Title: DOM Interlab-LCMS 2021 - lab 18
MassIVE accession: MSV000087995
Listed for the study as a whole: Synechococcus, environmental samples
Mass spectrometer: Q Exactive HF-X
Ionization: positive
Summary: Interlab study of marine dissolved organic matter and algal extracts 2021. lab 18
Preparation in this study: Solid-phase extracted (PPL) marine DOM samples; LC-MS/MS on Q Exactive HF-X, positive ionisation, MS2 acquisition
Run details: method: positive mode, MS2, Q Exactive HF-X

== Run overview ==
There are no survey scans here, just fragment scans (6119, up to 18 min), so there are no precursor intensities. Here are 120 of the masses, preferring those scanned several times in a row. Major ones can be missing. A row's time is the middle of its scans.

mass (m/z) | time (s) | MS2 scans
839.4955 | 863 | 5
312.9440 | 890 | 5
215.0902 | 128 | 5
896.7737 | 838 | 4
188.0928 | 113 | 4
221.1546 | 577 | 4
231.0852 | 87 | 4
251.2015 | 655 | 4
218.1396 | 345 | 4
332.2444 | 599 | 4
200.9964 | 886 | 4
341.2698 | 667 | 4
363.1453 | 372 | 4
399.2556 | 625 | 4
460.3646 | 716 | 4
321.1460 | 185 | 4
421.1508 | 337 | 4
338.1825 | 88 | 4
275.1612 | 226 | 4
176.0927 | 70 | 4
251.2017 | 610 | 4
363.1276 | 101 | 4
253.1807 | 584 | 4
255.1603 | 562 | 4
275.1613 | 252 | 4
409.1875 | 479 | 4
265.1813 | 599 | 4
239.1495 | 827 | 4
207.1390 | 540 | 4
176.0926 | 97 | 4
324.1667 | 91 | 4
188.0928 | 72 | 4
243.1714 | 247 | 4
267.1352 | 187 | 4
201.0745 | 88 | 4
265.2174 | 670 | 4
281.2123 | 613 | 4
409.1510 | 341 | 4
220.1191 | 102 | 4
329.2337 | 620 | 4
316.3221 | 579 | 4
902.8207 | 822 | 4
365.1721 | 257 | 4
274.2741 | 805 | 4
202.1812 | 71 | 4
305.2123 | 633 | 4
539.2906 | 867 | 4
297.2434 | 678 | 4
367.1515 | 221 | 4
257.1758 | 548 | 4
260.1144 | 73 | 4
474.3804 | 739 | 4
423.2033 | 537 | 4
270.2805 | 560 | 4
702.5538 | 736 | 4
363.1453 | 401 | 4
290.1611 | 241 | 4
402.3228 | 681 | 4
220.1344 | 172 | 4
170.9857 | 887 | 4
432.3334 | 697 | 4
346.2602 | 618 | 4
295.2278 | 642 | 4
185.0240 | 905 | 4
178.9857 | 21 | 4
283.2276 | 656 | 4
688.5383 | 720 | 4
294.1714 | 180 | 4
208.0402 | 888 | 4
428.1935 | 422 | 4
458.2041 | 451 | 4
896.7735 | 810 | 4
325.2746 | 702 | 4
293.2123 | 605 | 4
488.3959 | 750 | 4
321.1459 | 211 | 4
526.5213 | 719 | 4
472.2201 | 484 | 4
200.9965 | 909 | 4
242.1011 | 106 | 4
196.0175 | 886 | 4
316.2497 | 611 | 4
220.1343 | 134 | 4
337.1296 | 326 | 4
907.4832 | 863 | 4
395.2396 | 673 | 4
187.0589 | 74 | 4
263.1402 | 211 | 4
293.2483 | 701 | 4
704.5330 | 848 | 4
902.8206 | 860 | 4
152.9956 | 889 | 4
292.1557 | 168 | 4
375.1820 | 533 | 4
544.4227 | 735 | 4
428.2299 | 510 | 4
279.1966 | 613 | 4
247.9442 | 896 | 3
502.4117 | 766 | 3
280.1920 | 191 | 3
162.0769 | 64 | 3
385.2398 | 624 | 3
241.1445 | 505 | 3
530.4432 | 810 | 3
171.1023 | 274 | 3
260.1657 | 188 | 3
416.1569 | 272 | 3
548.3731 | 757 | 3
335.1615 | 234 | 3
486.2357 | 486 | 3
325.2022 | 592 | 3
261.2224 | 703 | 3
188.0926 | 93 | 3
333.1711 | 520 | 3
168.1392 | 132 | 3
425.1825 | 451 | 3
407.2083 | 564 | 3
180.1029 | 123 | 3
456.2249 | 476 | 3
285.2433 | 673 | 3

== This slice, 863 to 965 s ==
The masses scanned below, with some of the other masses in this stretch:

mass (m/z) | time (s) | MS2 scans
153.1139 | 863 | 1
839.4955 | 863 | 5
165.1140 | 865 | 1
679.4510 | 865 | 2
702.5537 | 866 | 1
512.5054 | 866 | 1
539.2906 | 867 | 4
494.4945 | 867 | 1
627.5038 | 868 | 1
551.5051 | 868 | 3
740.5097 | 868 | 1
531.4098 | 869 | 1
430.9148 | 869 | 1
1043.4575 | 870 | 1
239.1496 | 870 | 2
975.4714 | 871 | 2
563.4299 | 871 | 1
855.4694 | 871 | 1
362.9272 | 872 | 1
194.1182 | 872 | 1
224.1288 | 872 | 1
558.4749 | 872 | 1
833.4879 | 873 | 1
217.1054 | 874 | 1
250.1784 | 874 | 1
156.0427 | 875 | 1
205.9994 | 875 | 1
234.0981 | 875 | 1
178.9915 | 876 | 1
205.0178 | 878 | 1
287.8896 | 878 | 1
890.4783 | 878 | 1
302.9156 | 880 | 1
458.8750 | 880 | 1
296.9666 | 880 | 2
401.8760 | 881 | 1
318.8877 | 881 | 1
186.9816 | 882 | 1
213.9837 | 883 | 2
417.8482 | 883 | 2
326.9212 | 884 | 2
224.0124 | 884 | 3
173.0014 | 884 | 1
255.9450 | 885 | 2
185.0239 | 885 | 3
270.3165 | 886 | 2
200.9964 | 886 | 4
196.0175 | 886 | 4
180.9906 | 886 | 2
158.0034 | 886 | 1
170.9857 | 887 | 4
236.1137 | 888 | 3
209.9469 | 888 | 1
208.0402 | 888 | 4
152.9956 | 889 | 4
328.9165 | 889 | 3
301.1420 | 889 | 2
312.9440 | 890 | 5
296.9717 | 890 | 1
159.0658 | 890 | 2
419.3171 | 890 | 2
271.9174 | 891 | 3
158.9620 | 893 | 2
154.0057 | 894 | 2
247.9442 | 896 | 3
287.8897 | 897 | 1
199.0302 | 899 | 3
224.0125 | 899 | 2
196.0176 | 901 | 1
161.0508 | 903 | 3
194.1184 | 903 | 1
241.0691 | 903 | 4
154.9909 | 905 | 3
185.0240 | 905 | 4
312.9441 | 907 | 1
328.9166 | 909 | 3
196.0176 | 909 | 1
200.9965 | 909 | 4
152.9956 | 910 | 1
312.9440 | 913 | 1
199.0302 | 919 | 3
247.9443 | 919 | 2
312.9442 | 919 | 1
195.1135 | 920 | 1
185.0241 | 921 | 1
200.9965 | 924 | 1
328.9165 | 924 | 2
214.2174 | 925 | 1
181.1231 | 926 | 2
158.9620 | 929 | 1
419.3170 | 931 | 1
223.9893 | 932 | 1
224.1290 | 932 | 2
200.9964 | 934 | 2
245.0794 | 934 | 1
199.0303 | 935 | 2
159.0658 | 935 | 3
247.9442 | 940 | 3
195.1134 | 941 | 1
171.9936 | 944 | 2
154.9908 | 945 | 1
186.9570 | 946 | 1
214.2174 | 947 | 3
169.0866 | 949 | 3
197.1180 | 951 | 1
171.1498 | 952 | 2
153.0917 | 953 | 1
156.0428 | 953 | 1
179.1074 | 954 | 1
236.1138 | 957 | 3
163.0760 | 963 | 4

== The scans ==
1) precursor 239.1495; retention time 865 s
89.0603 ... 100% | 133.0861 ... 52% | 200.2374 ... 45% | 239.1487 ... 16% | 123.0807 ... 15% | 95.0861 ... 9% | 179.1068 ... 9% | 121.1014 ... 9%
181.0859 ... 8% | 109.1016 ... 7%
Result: Likely pentaethylene glycol, OCCOCCOCCOCCOCCO or a close isomer (C10H22O6, [M+H]+).
Structure candidates for C10H22O6 [M+H]+, most likely first: pentaethylene glycol, OCCOCCOCCOCCOCCO: 0.29; something else: 0.71
Peak formulas, by exact mass: 89.0603: C4H9O2+ loss of C6H14O4; 95.0861: C7H11+; 109.1016: C8H13+; 121.1014: C9H13+; 123.0807: C8H11O+; 133.0861: C6H13O3+ loss of C4H10O3; 239.1487: precursor

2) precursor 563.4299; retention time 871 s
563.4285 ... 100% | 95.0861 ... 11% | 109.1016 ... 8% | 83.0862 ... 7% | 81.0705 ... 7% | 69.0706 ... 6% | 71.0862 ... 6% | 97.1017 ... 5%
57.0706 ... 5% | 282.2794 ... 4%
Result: By mass alone: 109.1016 C8H13+, 97.1017 C7H13+, 95.0861 C7H11+, 83.0862 C6H11+, 81.0705 C6H9+, 71.0862 C5H11+, 69.0706 C5H9+, 57.0706 C4H9+.

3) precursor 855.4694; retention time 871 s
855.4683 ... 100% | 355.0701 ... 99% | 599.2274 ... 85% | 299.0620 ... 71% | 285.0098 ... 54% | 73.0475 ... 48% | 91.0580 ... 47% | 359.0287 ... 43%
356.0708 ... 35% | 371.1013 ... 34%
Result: No annotation.

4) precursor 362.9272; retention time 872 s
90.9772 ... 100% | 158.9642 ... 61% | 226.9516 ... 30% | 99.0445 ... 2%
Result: Likely salt cluster ion.

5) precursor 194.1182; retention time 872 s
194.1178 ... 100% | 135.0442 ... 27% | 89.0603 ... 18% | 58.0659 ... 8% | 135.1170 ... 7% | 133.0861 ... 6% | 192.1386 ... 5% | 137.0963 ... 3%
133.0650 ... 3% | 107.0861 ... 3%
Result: Ion formula C11H16NO2+; adduct and structure open.
Structure candidates for C11H16NO2 [M]+, most likely first: (4-carboxyphenyl)methyl-trimethylazanium, C[N+](C)(C)Cc1ccc(C(=O)O)cc1: 0.15; something else: 0.85
Peak formulas, by exact mass: 58.0659: C3H8N+ loss of C8H8O2; 107.0861: C8H11+ loss of C3H5NO2; 133.0650: C9H9O+ loss of C2H7NO; 135.0442: C8H7O2+ loss of C3H9N; 135.1170: C10H15+ loss of CHNO2; 137.0963: C9H13O+ loss of C2H3NO; 194.1178: precursor

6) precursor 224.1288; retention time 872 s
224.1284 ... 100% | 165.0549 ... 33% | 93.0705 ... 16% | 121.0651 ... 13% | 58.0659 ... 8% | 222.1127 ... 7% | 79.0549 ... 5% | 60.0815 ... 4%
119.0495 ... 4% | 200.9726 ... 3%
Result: Ion formula C12H18NO3+; adduct and structure open.
Peak formulas, by exact mass: 58.0659: C3H8N+ loss of C9H10O3; 60.0815: C3H10N+ loss of C9H8O3; 79.0549: C6H7+ loss of C6H11NO3; 93.0705: C7H9+ loss of C5H9NO3; 119.0495: C8H7O+ loss of C4H11NO2; 121.0651: C8H9O+ loss of C4H9NO2; 165.0549: C9H9O3+ loss of C3H9N; 224.1284: precursor

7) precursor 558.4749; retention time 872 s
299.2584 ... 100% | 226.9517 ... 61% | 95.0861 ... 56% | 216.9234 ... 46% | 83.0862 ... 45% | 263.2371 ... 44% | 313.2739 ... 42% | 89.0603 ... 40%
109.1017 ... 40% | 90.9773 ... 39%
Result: Ion formula probably C32H64NO6+.
Peak formulas, by exact mass: 83.0862: C6H11+; 95.0861: C7H11+; 109.1017: C8H13+; 263.2371: C18H31O+; 299.2584: C18H35O3+; 313.2739: C19H37O3+

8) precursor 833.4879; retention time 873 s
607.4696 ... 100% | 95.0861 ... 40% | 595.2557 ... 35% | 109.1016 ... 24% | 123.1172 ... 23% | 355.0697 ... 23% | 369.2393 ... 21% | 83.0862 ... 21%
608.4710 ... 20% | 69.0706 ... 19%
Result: A weak lead: SQDG 32:0, C41H78O12S, [M+K]+. Another ion of the same compound would help confirm this.
Peak formulas, by exact mass: 69.0706: C5H9+; 83.0862: C6H11+; 95.0861: C7H11+; 109.1016: C8H13+; 123.1172: C9H15+; 355.0697: C12H19O10S+; 369.2393: C19H38KO4+; 595.2557: C25H48KO11S+

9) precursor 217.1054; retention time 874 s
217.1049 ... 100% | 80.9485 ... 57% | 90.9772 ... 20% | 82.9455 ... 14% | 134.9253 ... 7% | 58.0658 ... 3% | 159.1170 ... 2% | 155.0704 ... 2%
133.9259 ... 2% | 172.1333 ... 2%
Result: Likely inorganic or metal-containing ion.

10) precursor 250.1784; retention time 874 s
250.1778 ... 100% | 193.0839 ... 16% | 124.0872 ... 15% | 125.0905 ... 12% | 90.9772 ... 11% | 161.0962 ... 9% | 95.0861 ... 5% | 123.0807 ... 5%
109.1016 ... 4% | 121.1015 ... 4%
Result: Ion formula C13H25NNaO2+; adduct and structure open. Another ion of the same compound would help confirm this.

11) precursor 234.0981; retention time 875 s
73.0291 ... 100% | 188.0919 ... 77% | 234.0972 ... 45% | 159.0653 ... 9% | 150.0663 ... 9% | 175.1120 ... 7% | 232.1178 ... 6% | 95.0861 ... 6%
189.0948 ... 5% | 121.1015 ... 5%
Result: Ion formula C9H16NO6+; adduct and structure open.
Peak formulas, by exact mass: 73.0291: C3H5O2+ loss of C6H11NO4; 95.0861: C7H11+ loss of C2H5NO6; 159.0653: C7H11O4+ loss of C2H5NO2; 188.0919: C8H14NO4+ loss of CH2O2; 234.0972: precursor

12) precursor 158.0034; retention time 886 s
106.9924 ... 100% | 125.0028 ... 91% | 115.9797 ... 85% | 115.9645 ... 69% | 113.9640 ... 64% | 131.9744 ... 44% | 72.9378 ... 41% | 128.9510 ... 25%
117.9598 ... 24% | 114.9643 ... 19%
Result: Likely inorganic or metal-containing ion.

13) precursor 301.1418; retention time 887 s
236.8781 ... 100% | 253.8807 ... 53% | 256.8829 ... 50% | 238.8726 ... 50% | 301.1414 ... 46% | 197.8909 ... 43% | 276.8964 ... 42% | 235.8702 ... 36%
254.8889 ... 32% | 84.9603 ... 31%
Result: Ion formula C16H22NaO4+; adduct and structure open. Another ion of the same compound would help confirm this. Much of the strong signal is not assigned to this ion.

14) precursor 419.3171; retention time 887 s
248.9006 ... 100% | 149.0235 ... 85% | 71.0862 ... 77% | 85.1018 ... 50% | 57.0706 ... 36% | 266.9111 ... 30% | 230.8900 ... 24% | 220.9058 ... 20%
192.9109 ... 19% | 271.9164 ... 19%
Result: C26H43O4+; most likely C26H42O4 as [M+H]+. No structure assigned. Much of the strong signal is not assigned to this ion.

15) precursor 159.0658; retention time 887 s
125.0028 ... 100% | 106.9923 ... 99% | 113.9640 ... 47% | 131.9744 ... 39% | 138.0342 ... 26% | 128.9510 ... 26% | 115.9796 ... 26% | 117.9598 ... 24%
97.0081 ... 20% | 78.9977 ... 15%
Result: Ion formula C7H11O4+; adduct and structure open. Possibly formed in the source. Much of the strong signal is not assigned to this ion.

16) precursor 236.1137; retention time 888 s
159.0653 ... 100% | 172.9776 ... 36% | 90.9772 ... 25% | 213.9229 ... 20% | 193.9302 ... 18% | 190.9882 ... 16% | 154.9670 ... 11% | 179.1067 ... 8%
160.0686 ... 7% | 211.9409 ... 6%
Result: Tentatively triacetin, CC(=O)OCC(COC(C)=O)OC(C)=O or a related isomer (C9H14O6, [M+NH4]+).

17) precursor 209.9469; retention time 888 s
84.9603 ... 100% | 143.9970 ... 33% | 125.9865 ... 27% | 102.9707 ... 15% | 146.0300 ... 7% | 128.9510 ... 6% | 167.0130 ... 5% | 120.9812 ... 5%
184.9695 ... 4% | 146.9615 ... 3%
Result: Likely inorganic or metal-containing ion.

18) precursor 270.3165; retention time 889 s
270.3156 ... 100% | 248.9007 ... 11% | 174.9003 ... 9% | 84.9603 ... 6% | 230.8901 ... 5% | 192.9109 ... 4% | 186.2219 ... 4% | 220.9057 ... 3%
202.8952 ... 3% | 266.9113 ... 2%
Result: Ion formula probably C18H40N+.

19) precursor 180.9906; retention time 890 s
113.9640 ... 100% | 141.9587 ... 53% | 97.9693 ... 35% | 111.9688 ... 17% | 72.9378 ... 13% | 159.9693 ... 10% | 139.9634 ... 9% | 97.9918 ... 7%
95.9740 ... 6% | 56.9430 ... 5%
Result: Likely inorganic or metal-containing ion.

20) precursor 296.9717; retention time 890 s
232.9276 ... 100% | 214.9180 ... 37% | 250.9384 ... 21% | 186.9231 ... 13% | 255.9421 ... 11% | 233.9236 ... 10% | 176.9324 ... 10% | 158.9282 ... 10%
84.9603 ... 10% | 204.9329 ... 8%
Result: Likely inorganic or metal-containing ion.

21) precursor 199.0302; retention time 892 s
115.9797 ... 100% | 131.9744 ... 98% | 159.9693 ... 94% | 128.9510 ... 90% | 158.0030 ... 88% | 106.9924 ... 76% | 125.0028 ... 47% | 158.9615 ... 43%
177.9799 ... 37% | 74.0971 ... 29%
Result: Likely inorganic or metal-containing ion.

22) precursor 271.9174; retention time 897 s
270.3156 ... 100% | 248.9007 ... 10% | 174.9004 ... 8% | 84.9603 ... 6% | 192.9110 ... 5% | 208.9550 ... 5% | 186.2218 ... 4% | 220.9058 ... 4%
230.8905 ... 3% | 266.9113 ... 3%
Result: Likely inorganic or metal-containing ion.

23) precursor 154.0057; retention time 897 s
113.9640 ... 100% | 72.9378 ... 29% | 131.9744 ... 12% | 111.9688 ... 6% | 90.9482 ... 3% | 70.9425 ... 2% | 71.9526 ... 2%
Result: Likely inorganic or metal-containing ion.

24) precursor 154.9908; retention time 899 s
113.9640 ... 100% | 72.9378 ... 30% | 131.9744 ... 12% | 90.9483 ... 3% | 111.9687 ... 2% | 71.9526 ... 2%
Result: Likely inorganic or metal-containing ion.

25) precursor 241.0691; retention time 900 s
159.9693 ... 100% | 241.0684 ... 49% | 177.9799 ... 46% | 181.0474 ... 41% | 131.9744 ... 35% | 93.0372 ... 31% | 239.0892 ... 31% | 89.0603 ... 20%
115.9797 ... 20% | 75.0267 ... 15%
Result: C9H14NaO6+; most likely C9H14O6 as [M+Na]+. No structure assigned. Much of the strong signal is not assigned to this ion.

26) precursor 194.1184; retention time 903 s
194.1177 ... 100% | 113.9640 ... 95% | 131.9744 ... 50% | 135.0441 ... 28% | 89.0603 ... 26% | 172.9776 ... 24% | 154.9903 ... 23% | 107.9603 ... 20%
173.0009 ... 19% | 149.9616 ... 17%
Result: Ion formula probably C11H16NO2+. Much of the strong signal is not assigned to this ion.

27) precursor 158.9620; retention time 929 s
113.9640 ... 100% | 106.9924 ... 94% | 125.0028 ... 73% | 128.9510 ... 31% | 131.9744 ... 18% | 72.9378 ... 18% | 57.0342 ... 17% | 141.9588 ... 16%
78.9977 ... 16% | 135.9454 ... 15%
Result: Likely salt cluster ion.

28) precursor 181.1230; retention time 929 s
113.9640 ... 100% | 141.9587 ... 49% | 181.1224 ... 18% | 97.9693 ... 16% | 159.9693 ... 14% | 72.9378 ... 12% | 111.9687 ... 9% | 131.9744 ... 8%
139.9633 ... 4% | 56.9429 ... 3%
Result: Ion formula probably C11H17O2+. This spectrum alone may not be enough to confirm it. Much of the strong signal is not assigned to this ion.

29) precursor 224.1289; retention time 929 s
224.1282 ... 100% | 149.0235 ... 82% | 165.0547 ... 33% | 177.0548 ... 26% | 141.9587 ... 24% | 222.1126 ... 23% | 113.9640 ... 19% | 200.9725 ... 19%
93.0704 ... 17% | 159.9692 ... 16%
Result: Ion formula probably C12H18NO3+. This spectrum alone may not be enough to confirm it.

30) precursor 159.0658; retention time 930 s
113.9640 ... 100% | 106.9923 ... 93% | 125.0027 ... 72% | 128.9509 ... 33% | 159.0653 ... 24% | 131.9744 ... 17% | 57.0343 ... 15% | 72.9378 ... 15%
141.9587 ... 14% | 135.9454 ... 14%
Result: Ion formula C7H11O4+; adduct and structure open. Possibly formed in the source. Much of the strong signal is not assigned to this ion.

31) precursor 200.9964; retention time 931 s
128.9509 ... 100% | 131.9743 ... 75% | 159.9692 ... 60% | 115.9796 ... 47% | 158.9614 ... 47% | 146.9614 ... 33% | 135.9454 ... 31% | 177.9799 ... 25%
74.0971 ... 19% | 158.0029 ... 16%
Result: Likely inorganic or metal-containing ion.

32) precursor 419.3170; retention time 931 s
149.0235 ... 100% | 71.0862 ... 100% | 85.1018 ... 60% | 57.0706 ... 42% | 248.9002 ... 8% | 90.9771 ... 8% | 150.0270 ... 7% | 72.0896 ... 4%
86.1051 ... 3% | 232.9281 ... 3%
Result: C26H43O4+; most likely C26H42O4 as [M+H]+. No structure assigned.
Peak formulas, by exact mass: 57.0706: C4H9+; 71.0862: C5H11+; 85.1018: C6H13+; 149.0235: C8H5O3+

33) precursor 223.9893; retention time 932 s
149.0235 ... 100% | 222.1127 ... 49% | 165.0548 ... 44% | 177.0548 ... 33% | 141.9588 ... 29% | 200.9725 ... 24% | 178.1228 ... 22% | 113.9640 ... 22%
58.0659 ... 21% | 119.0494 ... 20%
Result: No annotation.

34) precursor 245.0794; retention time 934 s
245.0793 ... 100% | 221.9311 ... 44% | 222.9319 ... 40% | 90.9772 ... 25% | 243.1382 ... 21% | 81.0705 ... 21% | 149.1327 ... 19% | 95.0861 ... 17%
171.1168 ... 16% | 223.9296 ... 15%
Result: C12H14NaO4+; most likely C12H14O4 as [M+Na]+. No structure assigned.

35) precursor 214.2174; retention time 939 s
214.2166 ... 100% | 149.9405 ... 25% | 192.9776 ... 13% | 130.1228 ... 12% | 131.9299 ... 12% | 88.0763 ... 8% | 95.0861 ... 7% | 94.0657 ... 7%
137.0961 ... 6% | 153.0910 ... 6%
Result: C13H28NO+; most likely C13H27NO as [M+H]+. No structure assigned.

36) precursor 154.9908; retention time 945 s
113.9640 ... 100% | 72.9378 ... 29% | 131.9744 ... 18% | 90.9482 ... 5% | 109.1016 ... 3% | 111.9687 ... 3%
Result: Likely inorganic or metal-containing ion.

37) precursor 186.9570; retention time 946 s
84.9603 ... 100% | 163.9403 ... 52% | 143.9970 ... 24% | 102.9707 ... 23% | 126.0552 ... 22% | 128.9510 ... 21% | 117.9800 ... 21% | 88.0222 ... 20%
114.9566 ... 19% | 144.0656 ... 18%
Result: Likely inorganic or metal-containing ion.

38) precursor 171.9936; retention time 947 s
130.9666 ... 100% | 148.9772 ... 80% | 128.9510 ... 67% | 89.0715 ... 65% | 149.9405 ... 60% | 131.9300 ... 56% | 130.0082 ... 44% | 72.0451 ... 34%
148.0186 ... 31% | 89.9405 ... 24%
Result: Likely iron adduct ion: FeC4H8N2O2+.

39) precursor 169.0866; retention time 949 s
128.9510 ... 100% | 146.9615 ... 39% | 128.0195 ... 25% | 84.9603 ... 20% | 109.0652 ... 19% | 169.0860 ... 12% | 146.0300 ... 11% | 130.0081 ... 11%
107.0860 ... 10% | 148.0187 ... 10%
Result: C9H13O3+; most likely C9H12O3 as [M+H]+. No structure assigned. Much of the strong signal is not assigned to this ion.

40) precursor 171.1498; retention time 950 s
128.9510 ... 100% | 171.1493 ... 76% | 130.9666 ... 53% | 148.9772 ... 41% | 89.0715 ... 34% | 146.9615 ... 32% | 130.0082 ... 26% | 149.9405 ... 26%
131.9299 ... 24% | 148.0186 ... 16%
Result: Ion formula probably C9H19N2O+. This spectrum alone may not be enough to confirm it. Much of the strong signal is not assigned to this ion.

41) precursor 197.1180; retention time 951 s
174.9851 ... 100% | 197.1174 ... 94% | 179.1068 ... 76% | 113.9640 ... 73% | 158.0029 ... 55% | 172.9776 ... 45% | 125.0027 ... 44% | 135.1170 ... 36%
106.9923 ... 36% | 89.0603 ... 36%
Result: C11H17O3+; most likely C11H16O3 as [M+H]+. No structure assigned. Much of the strong signal is not assigned to this ion.

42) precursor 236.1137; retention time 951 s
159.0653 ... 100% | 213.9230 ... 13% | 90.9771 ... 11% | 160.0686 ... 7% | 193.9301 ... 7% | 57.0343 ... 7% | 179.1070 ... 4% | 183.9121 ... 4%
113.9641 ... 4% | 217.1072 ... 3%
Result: Tentatively triacetin, CC(=O)OCC(COC(C)=O)OC(C)=O or a related isomer (C9H14O6, [M+NH4]+).
Structure candidates for C9H14O6 [M+NH4]+, most likely first: triacetin, CC(=O)OCC(COC(C)=O)OC(C)=O: 0.43; something else: 0.57
Peak formulas, by exact mass: 57.0343: C3H5O+ loss of C6H13NO5; 159.0653: C7H11O4+ loss of C2H7NO2

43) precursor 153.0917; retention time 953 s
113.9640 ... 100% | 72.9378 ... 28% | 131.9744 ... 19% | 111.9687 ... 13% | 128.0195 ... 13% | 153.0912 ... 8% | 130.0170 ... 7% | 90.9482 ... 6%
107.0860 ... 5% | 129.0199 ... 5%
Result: C9H13O2+; most likely C9H12O2 as [M+H]+. No structure assigned. Much of the strong signal is not assigned to this ion.

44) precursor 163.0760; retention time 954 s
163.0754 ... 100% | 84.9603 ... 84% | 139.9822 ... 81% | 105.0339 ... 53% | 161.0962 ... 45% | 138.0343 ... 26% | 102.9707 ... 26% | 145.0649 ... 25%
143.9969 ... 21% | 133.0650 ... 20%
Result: C10H11O2+; most likely C10H10O2 as [M+H]+. No structure assigned.

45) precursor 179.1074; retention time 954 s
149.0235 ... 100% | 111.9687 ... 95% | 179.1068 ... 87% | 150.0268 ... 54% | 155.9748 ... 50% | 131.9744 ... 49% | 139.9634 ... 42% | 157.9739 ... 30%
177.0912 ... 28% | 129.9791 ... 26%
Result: Not annotated.

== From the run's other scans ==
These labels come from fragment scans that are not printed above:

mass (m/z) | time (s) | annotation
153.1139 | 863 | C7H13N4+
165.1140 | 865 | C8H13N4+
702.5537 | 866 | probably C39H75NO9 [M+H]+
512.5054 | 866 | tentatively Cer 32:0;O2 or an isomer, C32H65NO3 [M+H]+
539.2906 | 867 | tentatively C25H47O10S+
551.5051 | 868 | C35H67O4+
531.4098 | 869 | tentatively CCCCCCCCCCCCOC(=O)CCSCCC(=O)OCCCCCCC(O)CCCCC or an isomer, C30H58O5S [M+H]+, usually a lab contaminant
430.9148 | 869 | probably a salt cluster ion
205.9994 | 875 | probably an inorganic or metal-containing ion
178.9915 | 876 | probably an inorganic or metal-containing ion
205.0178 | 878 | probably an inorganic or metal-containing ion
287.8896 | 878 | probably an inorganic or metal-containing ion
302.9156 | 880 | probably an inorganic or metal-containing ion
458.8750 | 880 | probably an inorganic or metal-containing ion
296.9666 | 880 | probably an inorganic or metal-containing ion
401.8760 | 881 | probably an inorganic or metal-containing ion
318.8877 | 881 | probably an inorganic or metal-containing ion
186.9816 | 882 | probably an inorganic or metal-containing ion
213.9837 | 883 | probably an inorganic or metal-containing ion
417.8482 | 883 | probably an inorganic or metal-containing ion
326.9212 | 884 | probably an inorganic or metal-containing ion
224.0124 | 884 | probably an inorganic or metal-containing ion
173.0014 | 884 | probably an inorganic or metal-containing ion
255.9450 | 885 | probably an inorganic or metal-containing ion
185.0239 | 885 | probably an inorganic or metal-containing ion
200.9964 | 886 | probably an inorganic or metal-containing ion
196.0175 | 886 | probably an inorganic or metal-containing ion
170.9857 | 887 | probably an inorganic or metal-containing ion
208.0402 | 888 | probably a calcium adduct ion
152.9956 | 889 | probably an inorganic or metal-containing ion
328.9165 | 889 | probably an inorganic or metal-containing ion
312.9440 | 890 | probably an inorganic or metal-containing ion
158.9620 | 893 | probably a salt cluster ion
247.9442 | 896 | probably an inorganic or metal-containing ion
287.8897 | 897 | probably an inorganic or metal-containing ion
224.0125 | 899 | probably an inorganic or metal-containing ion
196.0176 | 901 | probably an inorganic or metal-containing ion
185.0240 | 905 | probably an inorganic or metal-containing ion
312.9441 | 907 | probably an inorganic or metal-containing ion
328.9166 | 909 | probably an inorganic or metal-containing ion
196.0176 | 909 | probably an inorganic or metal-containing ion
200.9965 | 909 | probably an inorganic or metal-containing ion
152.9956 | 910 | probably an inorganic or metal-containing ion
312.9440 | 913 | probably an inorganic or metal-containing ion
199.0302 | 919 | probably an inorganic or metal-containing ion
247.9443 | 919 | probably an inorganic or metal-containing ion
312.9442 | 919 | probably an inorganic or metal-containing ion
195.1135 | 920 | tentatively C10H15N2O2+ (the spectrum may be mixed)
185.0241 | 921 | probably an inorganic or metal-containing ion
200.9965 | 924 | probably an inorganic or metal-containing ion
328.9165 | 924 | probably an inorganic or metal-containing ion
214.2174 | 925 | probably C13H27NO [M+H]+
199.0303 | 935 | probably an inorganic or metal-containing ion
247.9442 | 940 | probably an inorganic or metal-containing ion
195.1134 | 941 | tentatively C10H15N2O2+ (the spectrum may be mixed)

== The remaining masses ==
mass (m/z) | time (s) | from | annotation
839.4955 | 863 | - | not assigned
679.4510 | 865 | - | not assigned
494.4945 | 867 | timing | probably [M+H-H2O]+ of the molecule that gives 512.5054 (tentatively Cer 32:0;O2 or an isomer)
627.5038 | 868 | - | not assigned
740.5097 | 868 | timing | probably [M+K]+ of the molecule that gives 702.5537 (C39H75NO9)
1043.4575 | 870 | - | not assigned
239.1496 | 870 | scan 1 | likely pentaethylene glycol or an isomer, C10H22O6 [M+H]+, usually a lab contaminant
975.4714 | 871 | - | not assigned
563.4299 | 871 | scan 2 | not assigned
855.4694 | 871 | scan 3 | not assigned
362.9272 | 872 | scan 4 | probably a salt cluster ion
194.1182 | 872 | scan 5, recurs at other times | C11H16NO2+ (perhaps background, or a peak's tail)
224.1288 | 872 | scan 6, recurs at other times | C12H18NO3+ (perhaps background, or a peak's tail)
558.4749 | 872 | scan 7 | tentatively C32H64NO6+
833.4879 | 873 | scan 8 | tentatively SQDG 32:0, C41H78O12S [M+K]+
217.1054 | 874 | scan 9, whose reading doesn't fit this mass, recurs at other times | not assigned (perhaps background, or a peak's tail)
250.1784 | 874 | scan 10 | probably C13H25NNaO2+
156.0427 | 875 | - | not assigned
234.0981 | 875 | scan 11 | C9H16NO6+
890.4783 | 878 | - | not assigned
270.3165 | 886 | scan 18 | tentatively C18H40N+
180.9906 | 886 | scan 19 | probably an inorganic or metal-containing ion
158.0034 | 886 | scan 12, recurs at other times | probably an inorganic or metal-containing ion (perhaps background, or a peak's tail)
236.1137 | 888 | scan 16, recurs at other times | tentatively triacetin or an isomer, C9H14O6 [M+NH4]+ (perhaps background, or a peak's tail)
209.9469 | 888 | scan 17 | probably an inorganic or metal-containing ion
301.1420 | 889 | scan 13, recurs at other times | probably C16H22NaO4+ (the spectrum may be mixed) (perhaps background, or a peak's tail)
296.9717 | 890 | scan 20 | probably an inorganic or metal-containing ion
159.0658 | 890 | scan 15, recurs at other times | probably C7H11O4+ (the spectrum may be mixed) (perhaps background, or a peak's tail)
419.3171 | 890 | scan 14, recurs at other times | probably C26H42O4 [M+H]+ (the spectrum may be mixed) (perhaps background, or a peak's tail)
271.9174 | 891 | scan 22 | probably an inorganic or metal-containing ion
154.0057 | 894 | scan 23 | probably an inorganic or metal-containing ion
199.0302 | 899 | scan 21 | probably an inorganic or metal-containing ion
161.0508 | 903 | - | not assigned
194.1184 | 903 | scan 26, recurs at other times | tentatively C11H16NO2+ (the spectrum may be mixed) (perhaps background, or a peak's tail)
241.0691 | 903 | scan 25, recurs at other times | probably C9H14O6 [M+Na]+ (the spectrum may be mixed) (perhaps background, or a peak's tail)
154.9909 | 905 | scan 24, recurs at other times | probably an inorganic or metal-containing ion (perhaps background, or a peak's tail)
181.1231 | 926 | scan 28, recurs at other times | tentatively C11H17O2+ (the spectrum may be mixed) (perhaps background, or a peak's tail)
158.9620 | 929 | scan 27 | probably a salt cluster ion
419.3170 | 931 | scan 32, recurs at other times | probably C26H42O4 [M+H]+ (perhaps background, or a peak's tail)
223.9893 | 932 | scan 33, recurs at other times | not assigned (perhaps background, or a peak's tail)
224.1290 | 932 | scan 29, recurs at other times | tentatively C12H18NO3+ (perhaps background, or a peak's tail)
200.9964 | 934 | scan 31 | probably an inorganic or metal-containing ion
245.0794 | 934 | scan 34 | probably C12H14O4 [M+Na]+
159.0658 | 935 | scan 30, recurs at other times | probably C7H11O4+ (the spectrum may be mixed) (perhaps background, or a peak's tail)
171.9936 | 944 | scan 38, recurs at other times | probably an iron adduct ion (perhaps background, or a peak's tail)
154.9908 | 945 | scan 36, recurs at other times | probably an inorganic or metal-containing ion (perhaps background, or a peak's tail)
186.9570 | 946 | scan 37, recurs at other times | probably an inorganic or metal-containing ion (perhaps background, or a peak's tail)
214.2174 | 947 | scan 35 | probably C13H27NO [M+H]+
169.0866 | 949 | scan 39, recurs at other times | probably C9H12O3 [M+H]+ (the spectrum may be mixed) (perhaps background, or a peak's tail)
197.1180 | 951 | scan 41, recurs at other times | probably C11H16O3 [M+H]+ (the spectrum may be mixed) (perhaps background, or a peak's tail)
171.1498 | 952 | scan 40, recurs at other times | tentatively C9H19N2O+ (the spectrum may be mixed) (perhaps background, or a peak's tail)
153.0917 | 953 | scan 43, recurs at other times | probably C9H12O2 [M+H]+ (the spectrum may be mixed) (perhaps background, or a peak's tail)
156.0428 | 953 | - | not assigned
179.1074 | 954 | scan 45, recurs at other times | not assigned (perhaps background, or a peak's tail)
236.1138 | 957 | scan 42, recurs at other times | tentatively triacetin or an isomer, C9H14O6 [M+NH4]+ (perhaps background, or a peak's tail)
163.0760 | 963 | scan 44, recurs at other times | probably C10H10O2 [M+H]+ (perhaps background, or a peak's tail)

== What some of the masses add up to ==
- At 866 s, 2 masses probably come from one molecule, C39H75NO9: 702.5537 [M+H]+ and 740.5097 [M+K]+.
- At 866 s, 2 masses probably come from one molecule, tentatively Cer 32:0;O2 or an isomer (C32H65NO3): 512.5054 [M+H]+ and 494.4945 [M+H-H2O]+.